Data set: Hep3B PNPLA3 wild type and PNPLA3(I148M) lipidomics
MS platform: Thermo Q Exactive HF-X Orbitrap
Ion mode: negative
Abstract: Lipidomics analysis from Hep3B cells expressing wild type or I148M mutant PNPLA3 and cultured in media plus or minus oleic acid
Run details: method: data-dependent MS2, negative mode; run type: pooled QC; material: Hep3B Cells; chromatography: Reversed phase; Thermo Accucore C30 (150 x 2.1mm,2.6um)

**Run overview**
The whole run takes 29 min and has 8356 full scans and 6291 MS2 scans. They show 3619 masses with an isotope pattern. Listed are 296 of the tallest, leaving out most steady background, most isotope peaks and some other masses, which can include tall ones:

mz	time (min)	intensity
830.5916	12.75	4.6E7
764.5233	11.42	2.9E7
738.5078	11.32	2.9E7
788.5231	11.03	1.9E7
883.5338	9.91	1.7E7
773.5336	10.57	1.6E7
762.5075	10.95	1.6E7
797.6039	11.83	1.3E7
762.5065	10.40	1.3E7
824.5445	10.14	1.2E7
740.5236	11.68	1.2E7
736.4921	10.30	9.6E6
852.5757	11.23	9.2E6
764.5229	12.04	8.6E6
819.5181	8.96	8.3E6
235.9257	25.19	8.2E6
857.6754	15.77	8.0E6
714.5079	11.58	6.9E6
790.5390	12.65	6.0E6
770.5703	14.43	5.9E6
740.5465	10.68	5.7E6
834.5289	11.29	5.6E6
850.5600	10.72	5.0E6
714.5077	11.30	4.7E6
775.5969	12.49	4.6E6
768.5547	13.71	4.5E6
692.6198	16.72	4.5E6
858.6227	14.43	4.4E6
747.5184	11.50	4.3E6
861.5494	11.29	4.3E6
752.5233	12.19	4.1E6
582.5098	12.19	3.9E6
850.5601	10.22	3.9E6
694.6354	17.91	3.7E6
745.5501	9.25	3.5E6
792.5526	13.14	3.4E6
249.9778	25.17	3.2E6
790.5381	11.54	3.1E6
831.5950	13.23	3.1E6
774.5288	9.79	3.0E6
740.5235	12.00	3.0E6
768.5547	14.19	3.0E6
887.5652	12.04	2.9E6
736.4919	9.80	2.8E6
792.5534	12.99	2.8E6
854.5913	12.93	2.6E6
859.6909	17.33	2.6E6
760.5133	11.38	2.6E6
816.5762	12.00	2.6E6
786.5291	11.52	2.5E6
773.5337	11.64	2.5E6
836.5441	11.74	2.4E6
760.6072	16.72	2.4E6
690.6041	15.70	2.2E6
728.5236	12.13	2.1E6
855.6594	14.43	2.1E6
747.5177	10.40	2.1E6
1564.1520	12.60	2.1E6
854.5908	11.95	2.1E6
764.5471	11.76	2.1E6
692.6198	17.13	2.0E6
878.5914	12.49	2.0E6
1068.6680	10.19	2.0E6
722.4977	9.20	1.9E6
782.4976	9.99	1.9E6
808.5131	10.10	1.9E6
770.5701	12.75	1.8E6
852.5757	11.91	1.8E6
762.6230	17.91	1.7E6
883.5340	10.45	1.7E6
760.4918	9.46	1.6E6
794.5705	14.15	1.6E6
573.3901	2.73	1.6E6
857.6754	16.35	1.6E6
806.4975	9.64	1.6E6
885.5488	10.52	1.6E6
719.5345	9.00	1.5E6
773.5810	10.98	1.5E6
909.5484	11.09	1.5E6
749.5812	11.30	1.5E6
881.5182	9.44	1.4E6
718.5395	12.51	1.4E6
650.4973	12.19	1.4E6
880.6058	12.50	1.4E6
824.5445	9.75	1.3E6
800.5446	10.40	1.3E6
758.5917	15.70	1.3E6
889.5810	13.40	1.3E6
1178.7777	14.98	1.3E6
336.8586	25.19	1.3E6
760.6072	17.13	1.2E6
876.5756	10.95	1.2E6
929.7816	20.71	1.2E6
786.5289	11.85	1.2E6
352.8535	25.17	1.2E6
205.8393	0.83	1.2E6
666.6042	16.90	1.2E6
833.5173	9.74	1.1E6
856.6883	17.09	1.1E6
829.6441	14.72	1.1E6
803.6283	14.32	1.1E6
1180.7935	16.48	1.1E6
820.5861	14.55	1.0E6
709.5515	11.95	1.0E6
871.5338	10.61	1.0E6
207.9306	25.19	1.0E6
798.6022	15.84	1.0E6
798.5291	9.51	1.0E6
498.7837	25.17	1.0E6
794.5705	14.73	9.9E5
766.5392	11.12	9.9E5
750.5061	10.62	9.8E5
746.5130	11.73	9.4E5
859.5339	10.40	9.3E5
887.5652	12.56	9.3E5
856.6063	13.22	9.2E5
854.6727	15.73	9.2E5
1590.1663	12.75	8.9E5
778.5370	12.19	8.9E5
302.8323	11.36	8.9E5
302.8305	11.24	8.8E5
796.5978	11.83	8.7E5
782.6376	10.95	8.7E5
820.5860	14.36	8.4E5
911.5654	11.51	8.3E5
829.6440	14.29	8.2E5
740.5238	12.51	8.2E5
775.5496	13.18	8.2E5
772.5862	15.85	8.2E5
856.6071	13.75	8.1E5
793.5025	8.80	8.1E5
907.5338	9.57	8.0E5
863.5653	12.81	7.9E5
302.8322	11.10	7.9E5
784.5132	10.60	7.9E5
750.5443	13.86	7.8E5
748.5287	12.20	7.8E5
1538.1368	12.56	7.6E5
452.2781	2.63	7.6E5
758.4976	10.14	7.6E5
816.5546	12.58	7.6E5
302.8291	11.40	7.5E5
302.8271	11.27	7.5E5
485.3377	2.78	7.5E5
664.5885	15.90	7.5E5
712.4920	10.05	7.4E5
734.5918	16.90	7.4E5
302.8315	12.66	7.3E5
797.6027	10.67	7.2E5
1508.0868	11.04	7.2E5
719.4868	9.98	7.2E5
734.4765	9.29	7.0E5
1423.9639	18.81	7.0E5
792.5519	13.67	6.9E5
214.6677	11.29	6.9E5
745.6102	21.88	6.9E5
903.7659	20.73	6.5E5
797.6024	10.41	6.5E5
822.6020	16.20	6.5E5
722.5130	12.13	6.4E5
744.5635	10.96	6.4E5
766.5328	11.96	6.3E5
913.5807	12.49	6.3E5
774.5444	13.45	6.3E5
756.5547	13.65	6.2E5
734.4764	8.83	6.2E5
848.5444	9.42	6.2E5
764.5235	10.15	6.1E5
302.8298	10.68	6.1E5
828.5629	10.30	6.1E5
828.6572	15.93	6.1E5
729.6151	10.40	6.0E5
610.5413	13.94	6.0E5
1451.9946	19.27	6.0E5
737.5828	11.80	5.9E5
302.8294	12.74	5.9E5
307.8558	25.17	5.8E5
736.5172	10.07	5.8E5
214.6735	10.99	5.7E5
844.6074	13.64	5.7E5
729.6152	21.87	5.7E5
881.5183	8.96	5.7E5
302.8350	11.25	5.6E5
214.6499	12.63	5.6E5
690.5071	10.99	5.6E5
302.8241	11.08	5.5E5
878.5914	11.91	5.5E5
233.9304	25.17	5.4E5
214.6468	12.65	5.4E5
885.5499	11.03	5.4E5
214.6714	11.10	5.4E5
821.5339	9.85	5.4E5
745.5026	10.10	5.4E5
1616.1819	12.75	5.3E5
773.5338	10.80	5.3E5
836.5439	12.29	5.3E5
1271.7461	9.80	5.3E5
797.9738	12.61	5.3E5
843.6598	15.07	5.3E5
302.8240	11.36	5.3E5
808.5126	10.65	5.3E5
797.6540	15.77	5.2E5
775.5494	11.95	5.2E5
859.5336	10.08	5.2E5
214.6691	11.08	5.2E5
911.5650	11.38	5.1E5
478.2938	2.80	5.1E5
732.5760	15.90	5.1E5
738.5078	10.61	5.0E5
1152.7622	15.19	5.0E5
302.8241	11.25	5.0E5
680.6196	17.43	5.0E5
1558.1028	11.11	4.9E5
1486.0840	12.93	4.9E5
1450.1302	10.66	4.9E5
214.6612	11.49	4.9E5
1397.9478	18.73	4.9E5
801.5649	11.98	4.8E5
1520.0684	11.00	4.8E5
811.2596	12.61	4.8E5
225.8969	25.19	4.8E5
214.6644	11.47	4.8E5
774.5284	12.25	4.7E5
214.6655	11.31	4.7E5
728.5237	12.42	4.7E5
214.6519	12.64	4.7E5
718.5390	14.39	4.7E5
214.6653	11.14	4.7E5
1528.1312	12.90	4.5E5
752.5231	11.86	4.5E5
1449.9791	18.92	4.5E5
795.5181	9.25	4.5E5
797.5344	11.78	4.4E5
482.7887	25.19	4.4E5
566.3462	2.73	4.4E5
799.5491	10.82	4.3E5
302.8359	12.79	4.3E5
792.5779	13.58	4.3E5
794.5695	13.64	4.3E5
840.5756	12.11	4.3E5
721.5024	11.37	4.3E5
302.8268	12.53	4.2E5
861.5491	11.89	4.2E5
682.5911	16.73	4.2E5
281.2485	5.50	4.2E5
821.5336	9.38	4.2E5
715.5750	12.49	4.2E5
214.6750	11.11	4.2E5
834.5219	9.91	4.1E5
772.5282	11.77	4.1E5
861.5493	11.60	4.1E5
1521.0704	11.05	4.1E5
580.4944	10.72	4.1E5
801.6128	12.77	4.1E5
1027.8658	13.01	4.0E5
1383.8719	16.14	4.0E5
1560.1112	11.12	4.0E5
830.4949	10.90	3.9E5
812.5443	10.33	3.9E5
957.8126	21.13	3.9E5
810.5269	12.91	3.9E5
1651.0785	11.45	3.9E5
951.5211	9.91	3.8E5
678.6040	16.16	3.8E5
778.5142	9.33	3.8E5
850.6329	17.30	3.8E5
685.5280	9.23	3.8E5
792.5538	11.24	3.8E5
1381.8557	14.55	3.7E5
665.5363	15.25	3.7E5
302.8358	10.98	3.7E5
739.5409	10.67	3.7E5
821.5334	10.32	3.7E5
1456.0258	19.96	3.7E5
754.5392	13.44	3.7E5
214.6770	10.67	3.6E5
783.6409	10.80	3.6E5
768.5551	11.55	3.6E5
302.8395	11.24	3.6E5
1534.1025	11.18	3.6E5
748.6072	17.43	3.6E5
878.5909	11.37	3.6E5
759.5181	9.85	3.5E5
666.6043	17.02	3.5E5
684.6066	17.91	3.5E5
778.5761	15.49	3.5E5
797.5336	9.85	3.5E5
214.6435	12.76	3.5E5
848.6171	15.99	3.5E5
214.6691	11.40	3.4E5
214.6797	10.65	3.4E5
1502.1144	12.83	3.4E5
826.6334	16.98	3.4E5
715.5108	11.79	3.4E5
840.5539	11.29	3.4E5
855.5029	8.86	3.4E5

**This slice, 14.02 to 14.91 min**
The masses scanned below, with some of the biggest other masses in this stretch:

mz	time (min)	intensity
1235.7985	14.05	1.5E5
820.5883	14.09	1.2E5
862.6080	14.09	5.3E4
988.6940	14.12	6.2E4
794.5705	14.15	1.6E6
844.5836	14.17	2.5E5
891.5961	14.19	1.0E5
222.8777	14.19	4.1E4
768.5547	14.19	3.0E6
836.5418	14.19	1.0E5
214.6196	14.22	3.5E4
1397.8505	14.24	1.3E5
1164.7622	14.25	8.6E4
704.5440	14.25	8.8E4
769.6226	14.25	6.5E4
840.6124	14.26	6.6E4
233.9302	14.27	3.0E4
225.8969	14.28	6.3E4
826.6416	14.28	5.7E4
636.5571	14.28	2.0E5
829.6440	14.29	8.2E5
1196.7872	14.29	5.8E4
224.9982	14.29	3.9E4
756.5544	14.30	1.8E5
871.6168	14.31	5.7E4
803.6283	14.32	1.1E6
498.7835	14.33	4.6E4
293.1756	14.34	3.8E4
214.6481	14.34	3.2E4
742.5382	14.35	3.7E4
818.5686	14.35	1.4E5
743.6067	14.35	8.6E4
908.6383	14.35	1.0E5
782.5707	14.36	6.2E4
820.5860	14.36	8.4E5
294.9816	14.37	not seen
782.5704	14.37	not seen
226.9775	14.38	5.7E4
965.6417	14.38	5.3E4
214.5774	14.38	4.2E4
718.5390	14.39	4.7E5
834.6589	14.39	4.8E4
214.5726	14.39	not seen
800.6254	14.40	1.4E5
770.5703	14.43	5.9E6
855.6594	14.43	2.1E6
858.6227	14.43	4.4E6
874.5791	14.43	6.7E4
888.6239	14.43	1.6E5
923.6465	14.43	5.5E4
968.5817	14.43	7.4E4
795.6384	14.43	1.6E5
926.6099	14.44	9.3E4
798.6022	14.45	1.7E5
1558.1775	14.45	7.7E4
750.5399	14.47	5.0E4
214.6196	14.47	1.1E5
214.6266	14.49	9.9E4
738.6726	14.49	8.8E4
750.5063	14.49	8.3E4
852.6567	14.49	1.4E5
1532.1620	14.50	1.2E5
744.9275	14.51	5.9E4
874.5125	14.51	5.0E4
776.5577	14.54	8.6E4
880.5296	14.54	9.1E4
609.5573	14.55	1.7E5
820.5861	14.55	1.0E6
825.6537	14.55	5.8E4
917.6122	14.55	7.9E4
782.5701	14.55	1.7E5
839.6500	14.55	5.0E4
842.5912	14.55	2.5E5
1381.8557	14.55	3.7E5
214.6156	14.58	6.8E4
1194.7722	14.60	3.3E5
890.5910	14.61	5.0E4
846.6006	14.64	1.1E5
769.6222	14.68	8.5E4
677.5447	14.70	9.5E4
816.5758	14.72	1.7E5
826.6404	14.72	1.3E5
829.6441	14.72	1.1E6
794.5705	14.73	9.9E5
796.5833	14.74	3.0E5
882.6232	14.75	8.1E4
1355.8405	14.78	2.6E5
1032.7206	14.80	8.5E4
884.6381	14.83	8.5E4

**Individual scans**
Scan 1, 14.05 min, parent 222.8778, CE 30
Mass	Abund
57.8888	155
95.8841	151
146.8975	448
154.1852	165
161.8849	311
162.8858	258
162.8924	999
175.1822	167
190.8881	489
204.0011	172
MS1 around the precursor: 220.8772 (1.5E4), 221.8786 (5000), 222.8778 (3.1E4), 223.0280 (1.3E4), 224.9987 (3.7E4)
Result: Reads as inorganic or metal-containing ion. Confidence 0.80.

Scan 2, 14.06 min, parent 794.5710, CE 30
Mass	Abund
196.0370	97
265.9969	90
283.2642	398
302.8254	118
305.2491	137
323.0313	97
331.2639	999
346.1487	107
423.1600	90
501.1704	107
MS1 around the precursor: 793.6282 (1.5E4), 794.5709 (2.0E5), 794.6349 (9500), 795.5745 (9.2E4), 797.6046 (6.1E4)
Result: Lipid: PE 18:0_22:4 (C45H82NO8P, [M-H]-).
Peak assignments:
- 331.2639 C22H35O2-
- 323.0313 C14H12O7P-
- 305.2491 C20H33O2-
- 283.2642 C18H35O2-
- 196.0370 C5H11NO5P-

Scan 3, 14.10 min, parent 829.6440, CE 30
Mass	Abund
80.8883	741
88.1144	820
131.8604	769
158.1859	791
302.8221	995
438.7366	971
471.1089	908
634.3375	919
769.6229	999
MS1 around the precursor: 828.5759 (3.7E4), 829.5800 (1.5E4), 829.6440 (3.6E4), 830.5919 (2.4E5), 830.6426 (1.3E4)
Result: Ion formula probably C46H90N2O8P-. Some main peaks are unassigned, so the spectrum may be mixed.

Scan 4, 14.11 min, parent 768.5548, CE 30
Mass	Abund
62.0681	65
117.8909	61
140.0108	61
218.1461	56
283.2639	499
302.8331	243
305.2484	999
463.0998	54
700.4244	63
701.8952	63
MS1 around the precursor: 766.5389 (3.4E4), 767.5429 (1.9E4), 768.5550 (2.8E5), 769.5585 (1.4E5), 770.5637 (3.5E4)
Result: Level 3: PE 18:0_20:3 | C43H80NO8P | [M-H]-.
Peak assignments:
- 305.2484 C20H33O2-
- 283.2639 C18H35O2-
- 140.0108 C2H7NO4P-

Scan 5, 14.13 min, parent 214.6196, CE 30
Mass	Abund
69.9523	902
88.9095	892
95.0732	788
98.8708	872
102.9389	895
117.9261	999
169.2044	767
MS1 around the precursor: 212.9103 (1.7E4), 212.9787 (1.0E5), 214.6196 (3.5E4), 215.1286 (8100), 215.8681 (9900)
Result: Reads as inorganic or metal-containing ion. Confidence 0.65.

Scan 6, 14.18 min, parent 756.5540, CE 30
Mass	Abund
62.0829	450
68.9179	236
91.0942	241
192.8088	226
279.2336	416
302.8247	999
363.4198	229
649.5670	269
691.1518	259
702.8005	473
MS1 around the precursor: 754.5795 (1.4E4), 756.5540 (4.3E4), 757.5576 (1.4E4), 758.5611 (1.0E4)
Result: Ion formula probably C42H79NO8P-. Some main peaks are unassigned, so the spectrum may be mixed.

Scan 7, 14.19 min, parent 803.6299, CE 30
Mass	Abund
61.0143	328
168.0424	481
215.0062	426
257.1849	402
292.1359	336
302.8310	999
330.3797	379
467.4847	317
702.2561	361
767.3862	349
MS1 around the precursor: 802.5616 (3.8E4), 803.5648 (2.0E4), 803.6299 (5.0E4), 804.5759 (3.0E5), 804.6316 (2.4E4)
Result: Ion formula C44H88N2O8P-; adduct and structure open. A better scan would help confirm this. Some main peaks are unassigned, so the spectrum may be mixed.

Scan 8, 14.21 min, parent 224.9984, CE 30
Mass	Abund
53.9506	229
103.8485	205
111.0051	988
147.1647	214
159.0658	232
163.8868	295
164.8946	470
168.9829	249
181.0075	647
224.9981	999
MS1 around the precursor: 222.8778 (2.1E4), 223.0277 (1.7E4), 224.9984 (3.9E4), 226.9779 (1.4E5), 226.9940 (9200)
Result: Losses from the precursor: CO2 to 181.0075. No formula scored well. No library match.

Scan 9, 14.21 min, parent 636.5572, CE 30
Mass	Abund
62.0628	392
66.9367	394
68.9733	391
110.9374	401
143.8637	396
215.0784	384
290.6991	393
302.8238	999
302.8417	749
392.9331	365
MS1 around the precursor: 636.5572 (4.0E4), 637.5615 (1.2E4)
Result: Reads as inorganic or metal-containing ion. Confidence 0.65.

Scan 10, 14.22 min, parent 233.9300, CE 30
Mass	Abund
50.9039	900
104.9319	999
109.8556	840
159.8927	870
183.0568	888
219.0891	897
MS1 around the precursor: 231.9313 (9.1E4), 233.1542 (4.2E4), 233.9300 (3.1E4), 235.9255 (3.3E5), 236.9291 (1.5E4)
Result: Reads as inorganic or metal-containing ion. Confidence 0.65.

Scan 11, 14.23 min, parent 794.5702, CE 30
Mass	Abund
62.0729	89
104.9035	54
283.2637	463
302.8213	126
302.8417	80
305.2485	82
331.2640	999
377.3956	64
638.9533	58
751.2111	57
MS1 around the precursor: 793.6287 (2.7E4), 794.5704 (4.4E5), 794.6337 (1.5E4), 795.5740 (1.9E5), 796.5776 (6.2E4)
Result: C45H81NO8P-; most likely C45H82NO8P as [M-H]-. No structure assigned. Confidence 1.00. Likely class: Glycerophospholipids.
Peak assignments:
- 331.2640 C22H35O2-
- 305.2485 C20H33O2-
- 283.2637 C18H35O2-

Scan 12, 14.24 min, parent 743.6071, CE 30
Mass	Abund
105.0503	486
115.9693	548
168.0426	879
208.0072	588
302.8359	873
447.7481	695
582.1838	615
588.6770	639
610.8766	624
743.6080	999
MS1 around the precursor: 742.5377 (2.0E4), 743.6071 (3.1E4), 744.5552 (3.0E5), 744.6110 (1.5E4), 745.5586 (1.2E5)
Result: A weak lead: SM 37:1;O2, C42H85N2O6P, [M-H]-. Some main peaks are unassigned, so the spectrum may be mixed.

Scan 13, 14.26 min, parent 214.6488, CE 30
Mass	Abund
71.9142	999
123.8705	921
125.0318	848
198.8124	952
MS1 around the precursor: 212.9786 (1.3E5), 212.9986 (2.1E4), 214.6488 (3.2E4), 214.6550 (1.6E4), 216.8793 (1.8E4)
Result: Reads as inorganic or metal-containing ion. Confidence 0.65.

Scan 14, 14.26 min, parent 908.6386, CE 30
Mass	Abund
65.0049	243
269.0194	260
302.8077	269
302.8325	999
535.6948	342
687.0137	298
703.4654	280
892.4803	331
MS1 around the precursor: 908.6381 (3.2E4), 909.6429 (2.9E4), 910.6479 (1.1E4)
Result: Ion formula probably C51H91NO10P-. Some main peaks are unassigned, so the spectrum may be mixed.

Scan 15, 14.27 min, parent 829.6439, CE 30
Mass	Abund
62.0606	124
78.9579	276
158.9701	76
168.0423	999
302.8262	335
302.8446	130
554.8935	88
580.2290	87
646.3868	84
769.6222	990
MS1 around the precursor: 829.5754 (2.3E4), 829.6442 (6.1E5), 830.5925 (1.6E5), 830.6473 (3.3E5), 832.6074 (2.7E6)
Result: [M+HCOO]- of SM 40:2;O2, C45H89N2O6P (rule-based lipid annotation).
Peak assignments:
- 769.6222 C44H86N2O6P-
- 168.0423 C4H11NO4P-
- 158.9701 CH4O7P-
- 62.0606 C2H8NO-

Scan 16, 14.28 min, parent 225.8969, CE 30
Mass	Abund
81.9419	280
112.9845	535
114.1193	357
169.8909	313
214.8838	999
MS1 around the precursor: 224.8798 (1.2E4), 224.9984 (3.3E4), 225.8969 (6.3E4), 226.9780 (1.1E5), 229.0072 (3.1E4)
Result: Reads as inorganic or metal-containing ion. Confidence 0.65.

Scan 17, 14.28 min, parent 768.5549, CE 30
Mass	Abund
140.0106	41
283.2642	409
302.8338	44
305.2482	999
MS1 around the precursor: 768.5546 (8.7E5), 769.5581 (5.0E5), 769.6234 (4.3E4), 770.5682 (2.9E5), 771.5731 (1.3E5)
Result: phosphatidylethanolamine; PE 18:0_20:3; C43H80NO8P; [M-H]-. Double-bond positions are not determined.
Peak assignments:
- 305.2482 C20H33O2-
- 283.2642 C18H35O2-

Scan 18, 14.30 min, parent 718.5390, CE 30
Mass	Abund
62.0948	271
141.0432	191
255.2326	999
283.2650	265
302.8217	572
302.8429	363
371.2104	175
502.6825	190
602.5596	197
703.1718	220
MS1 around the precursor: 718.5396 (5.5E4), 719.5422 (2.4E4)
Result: A weak lead: PE 34:0, C39H78NO8P, [M-H]-. Some main peaks are unassigned, so the spectrum may be mixed.

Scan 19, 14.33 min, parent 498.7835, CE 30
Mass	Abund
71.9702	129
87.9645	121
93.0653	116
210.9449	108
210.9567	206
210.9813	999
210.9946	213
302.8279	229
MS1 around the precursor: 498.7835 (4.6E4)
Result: Reads as inorganic or metal-containing ion. Confidence 0.65.

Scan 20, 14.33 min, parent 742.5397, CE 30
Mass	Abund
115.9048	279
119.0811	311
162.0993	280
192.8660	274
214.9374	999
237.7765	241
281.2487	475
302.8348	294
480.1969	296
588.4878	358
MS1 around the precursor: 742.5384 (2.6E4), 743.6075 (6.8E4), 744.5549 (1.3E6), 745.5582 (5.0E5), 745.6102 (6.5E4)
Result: Ion formula probably C41H77NO8P-.

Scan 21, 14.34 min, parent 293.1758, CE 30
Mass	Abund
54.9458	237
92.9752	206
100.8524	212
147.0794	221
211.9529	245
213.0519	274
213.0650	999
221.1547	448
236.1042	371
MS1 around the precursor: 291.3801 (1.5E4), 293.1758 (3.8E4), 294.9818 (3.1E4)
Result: Ion formula probably C17H25O4-. Some main peaks are unassigned, so the spectrum may be mixed.

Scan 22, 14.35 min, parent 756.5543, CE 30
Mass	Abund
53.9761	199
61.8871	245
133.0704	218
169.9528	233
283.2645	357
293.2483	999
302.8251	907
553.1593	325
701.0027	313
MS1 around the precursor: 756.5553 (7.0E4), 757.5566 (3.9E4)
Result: C42H79NO8P-; most likely C42H80NO8P as [M-H]-. No structure assigned. Some main peaks are unassigned, so the spectrum may be mixed.

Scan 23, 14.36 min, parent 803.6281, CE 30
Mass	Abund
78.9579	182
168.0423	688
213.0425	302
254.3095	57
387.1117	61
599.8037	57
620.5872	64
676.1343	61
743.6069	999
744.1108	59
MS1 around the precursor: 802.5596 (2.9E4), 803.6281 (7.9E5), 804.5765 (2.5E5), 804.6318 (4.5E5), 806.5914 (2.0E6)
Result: [M+HCOO]- of SM 38:1;O2, C43H87N2O6P (rule-based lipid annotation). Sum composition; the individual chains are not resolved.
Peak assignments:
- 743.6069 C42H84N2O6P-
- 213.0425 C8H10N2O3P-
- 168.0423 C4H11NO4P-

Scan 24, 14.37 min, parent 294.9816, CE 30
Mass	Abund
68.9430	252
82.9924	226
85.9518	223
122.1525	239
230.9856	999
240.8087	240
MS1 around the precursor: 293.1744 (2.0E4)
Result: Reads as inorganic or metal-containing ion. Confidence 0.65.

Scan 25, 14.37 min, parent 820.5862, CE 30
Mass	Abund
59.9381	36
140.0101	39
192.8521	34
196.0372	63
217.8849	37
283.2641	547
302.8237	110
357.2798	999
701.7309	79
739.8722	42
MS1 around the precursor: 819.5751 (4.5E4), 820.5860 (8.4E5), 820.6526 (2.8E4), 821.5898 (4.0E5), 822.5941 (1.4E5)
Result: Lipid: PE 18:0_24:5 (C47H84NO8P, [M-H]-).
Peak assignments:
- 357.2798 C24H37O2-
- 283.2641 C18H35O2-
- 196.0372 C5H11NO5P-

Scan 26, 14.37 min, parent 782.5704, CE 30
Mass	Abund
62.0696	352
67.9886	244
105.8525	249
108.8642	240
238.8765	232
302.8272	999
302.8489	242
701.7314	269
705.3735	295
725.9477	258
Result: Ion formula probably C44H81NO8P-. Some main peaks are unassigned, so the spectrum may be mixed.

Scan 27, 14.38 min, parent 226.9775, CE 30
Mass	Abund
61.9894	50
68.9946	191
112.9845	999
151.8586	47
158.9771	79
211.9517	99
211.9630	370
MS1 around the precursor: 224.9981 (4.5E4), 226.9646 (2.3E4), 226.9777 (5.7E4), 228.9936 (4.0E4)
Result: Ion formula probably C4HF6O4-. A better scan would help confirm this. Confidence 0.69.
Peak assignments:
- 112.9845 C2F3O2-

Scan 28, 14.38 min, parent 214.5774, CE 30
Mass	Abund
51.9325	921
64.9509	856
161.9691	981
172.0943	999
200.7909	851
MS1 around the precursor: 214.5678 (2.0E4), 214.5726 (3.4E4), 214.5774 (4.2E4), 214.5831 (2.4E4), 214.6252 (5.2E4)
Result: Reads as inorganic or metal-containing ion. Confidence 0.65. The spectrum may be mixed.

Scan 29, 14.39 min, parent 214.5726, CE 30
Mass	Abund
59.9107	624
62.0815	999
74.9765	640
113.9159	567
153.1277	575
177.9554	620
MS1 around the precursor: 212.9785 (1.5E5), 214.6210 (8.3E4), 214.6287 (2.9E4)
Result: Reads as inorganic or metal-containing ion. Confidence 0.65.

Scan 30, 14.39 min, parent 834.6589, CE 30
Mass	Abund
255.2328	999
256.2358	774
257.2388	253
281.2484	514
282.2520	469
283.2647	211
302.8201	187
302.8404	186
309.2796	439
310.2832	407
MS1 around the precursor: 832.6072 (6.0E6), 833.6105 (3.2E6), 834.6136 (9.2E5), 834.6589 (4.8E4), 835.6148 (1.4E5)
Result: A weak lead: PC O-36:0, C44H90NO7P, [M+CH3COO]-. The spectrum may be mixed.

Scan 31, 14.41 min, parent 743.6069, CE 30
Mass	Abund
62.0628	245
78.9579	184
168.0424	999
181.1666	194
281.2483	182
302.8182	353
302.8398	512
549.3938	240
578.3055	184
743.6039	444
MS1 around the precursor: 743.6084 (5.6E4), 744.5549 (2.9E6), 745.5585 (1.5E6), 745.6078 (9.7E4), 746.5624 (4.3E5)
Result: Appears at about the same time as scan 23, which has this ion among its fragments, so it may be a piece formed before the scan. From this scan alone: Likely the lipid SM 37:1;O2 (C42H85N2O6P, [M-H]-).

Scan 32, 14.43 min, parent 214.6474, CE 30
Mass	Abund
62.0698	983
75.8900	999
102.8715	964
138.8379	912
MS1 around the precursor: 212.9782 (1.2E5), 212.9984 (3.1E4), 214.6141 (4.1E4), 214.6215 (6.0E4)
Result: Reads as inorganic or metal-containing ion. Confidence 0.65.

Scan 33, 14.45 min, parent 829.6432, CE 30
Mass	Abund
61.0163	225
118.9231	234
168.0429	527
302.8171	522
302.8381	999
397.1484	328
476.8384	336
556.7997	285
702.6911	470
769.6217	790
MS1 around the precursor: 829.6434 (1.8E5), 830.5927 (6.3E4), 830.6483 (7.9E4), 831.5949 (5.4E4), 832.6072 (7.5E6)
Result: [M+HCOO]- of SM 40:2;O2, C45H89N2O6P (rule-based lipid annotation). Sum composition; the individual chains are not resolved.
Peak assignments:
- 769.6217 C44H86N2O6P-
- 168.0429 C4H11NO4P-

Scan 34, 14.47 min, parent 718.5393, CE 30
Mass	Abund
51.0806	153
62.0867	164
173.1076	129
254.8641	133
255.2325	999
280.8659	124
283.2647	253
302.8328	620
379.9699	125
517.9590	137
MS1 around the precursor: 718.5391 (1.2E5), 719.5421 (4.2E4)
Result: Likely the lipid PE 34:0 (C39H78NO8P, [M-H]-). Some main peaks are unassigned, so the spectrum may be mixed.

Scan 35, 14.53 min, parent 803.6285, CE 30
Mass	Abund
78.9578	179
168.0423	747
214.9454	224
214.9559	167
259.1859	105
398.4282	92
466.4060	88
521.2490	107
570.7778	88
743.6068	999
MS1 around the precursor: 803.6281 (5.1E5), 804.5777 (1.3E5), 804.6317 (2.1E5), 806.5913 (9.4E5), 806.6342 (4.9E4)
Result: SM 38:1;O2, C43H87N2O6P, [M+HCOO]-; sphingomyelin by its class-specific fragments. Only the total of carbons and double bonds is known.
Peak assignments:
- 743.6068 C42H84N2O6P-
- 168.0423 C4H11NO4P-

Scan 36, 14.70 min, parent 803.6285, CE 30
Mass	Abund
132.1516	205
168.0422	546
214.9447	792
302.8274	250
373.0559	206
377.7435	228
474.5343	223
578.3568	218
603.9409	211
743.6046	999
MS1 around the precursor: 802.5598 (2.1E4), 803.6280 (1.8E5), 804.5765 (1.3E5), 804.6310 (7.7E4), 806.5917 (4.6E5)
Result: Level 3: SM 38:1;O2 | C43H87N2O6P | [M+HCOO]-. Only the total of carbons and double bonds is known.
Peak assignments:
- 743.6046 C42H84N2O6P-
- 168.0422 C4H11NO4P-

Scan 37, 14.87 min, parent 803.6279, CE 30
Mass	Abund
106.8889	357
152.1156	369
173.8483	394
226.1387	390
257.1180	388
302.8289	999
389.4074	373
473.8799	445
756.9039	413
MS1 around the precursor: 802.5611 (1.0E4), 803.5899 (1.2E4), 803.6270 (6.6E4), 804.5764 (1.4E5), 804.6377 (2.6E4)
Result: Ion formula probably C44H88N2O8P-. A better scan would help confirm this. Some main peaks are unassigned, so the spectrum may be mixed.

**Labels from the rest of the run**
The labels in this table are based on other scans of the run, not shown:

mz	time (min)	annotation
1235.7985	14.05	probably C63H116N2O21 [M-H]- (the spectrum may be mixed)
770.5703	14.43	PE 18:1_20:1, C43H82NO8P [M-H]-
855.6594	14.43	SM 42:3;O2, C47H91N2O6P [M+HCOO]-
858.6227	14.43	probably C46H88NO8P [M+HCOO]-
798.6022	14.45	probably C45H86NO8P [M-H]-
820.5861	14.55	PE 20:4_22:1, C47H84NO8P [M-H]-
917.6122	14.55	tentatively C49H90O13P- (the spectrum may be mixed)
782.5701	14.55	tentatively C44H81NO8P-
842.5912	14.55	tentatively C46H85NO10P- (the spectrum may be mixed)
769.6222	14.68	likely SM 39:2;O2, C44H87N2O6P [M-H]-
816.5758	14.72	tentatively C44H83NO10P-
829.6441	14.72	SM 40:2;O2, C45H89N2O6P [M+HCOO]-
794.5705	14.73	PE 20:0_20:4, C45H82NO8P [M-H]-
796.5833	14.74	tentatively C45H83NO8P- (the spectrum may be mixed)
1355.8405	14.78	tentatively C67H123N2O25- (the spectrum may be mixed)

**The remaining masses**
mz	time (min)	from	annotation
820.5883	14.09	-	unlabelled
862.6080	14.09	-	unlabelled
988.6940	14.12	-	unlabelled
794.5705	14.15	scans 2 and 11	PE 18:0_22:4, C45H82NO8P [M-H]-
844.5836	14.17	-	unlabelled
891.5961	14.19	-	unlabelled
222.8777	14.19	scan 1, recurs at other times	probably an inorganic or metal-containing ion (perhaps background, or a peak's tail)
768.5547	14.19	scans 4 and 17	PE 18:0_20:3, C43H80NO8P [M-H]-
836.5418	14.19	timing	probably [M-H+HCOONa]- of the molecule that gives 768.5547 (PE 18:0_20:3)
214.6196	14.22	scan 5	probably an inorganic or metal-containing ion
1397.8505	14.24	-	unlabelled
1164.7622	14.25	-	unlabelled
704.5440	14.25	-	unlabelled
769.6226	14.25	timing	probably an in-source fragment of the molecule that gives 829.6440 (SM 40:2;O2)
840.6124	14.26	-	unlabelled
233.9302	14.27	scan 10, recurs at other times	probably an inorganic or metal-containing ion (perhaps background, or a peak's tail)
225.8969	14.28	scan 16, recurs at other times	probably an inorganic or metal-containing ion (perhaps background, or a peak's tail)
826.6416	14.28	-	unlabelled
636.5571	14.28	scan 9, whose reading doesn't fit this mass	unlabelled
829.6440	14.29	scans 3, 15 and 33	SM 40:2;O2, C45H89N2O6P [M+HCOO]-
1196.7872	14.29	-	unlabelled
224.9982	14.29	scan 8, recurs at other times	unlabelled (perhaps background, or a peak's tail)
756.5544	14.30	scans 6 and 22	probably C42H80NO8P [M-H]- (the spectrum may be mixed)
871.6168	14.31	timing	probably [M+HCOO+HCOONa]- of the molecule that gives 803.6283 (SM 38:1;O2)
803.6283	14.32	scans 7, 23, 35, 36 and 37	SM 38:1;O2, C43H87N2O6P [M+HCOO]-
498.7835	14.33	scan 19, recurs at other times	probably an inorganic or metal-containing ion (perhaps background, or a peak's tail)
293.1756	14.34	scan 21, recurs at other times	tentatively C17H25O4- (the spectrum may be mixed) (perhaps background, or a peak's tail)
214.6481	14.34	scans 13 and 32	probably an inorganic or metal-containing ion
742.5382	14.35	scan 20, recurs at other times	tentatively C41H77NO8P- (perhaps background, or a peak's tail)
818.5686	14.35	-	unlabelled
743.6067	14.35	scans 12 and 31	likely SM 37:1;O2, C42H85N2O6P [M-H]-
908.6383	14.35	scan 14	tentatively C51H91NO10P- (the spectrum may be mixed)
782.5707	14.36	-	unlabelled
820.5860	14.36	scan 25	PE 18:0_24:5, C47H84NO8P [M-H]-
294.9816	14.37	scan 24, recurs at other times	probably an inorganic or metal-containing ion (not in the survey scan, so doubtful) (perhaps background, or a peak's tail)
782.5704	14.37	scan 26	tentatively C44H81NO8P- (the spectrum may be mixed) (not in the survey scan, so doubtful)
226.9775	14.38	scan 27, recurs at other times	tentatively C4HF6O4- (perhaps background, or a peak's tail)
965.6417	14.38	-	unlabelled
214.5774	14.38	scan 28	probably an inorganic or metal-containing ion
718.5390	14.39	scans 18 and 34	likely PE 34:0, C39H78NO8P [M-H]- (the spectrum may be mixed)
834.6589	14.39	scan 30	tentatively PC O-36:0, C44H90NO7P [M+CH3COO]- (the spectrum may be mixed)
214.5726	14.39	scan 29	probably an inorganic or metal-containing ion (not in the survey scan, so doubtful)
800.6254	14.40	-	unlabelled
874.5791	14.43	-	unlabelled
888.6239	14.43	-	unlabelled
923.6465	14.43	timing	probably [M+HCOO+HCOONa]- of the molecule that gives 855.6594 (SM 42:3;O2)
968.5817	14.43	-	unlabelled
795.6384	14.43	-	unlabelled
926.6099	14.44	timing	probably [M+HCOO+HCOONa]- of the molecule that gives 858.6227 (C46H88NO8P)
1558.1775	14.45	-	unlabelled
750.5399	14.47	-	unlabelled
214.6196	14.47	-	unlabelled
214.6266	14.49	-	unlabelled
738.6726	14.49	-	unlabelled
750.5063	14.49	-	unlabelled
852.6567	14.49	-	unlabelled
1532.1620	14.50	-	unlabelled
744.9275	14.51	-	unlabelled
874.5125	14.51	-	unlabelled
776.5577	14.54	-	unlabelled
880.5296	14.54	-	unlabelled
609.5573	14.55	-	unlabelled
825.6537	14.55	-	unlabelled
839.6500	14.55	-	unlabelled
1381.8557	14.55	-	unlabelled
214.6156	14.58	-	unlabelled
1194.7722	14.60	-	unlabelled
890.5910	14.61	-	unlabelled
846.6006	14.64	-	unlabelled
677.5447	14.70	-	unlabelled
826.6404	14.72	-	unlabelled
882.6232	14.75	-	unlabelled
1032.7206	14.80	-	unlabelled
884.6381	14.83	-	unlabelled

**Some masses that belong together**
- At 14.19 min, 2 masses probably come from one molecule, PE 18:0_20:3 (C43H80NO8P): 768.5547 [M-H]- and 836.5418 [M-H+HCOONa]-.
- At 14.29 min, 2 masses probably come from one molecule, SM 40:2;O2 (C45H89N2O6P): 829.6440 [M+HCOO]- and 769.6226 fragment.
- At 14.32 min, 2 masses probably come from one molecule, SM 38:1;O2 (C43H87N2O6P): 803.6283 [M+HCOO]- and 871.6168 [M+HCOO+HCOONa]-.
- At 14.43 min, 2 masses probably come from one molecule, SM 42:3;O2 (C47H91N2O6P): 855.6594 [M+HCOO]- and 923.6465 [M+HCOO+HCOONa]-.
- At 14.43 min, 2 masses probably come from one molecule, C46H88NO8P: 858.6227 [M+HCOO]- and 926.6099 [M+HCOO+HCOONa]-.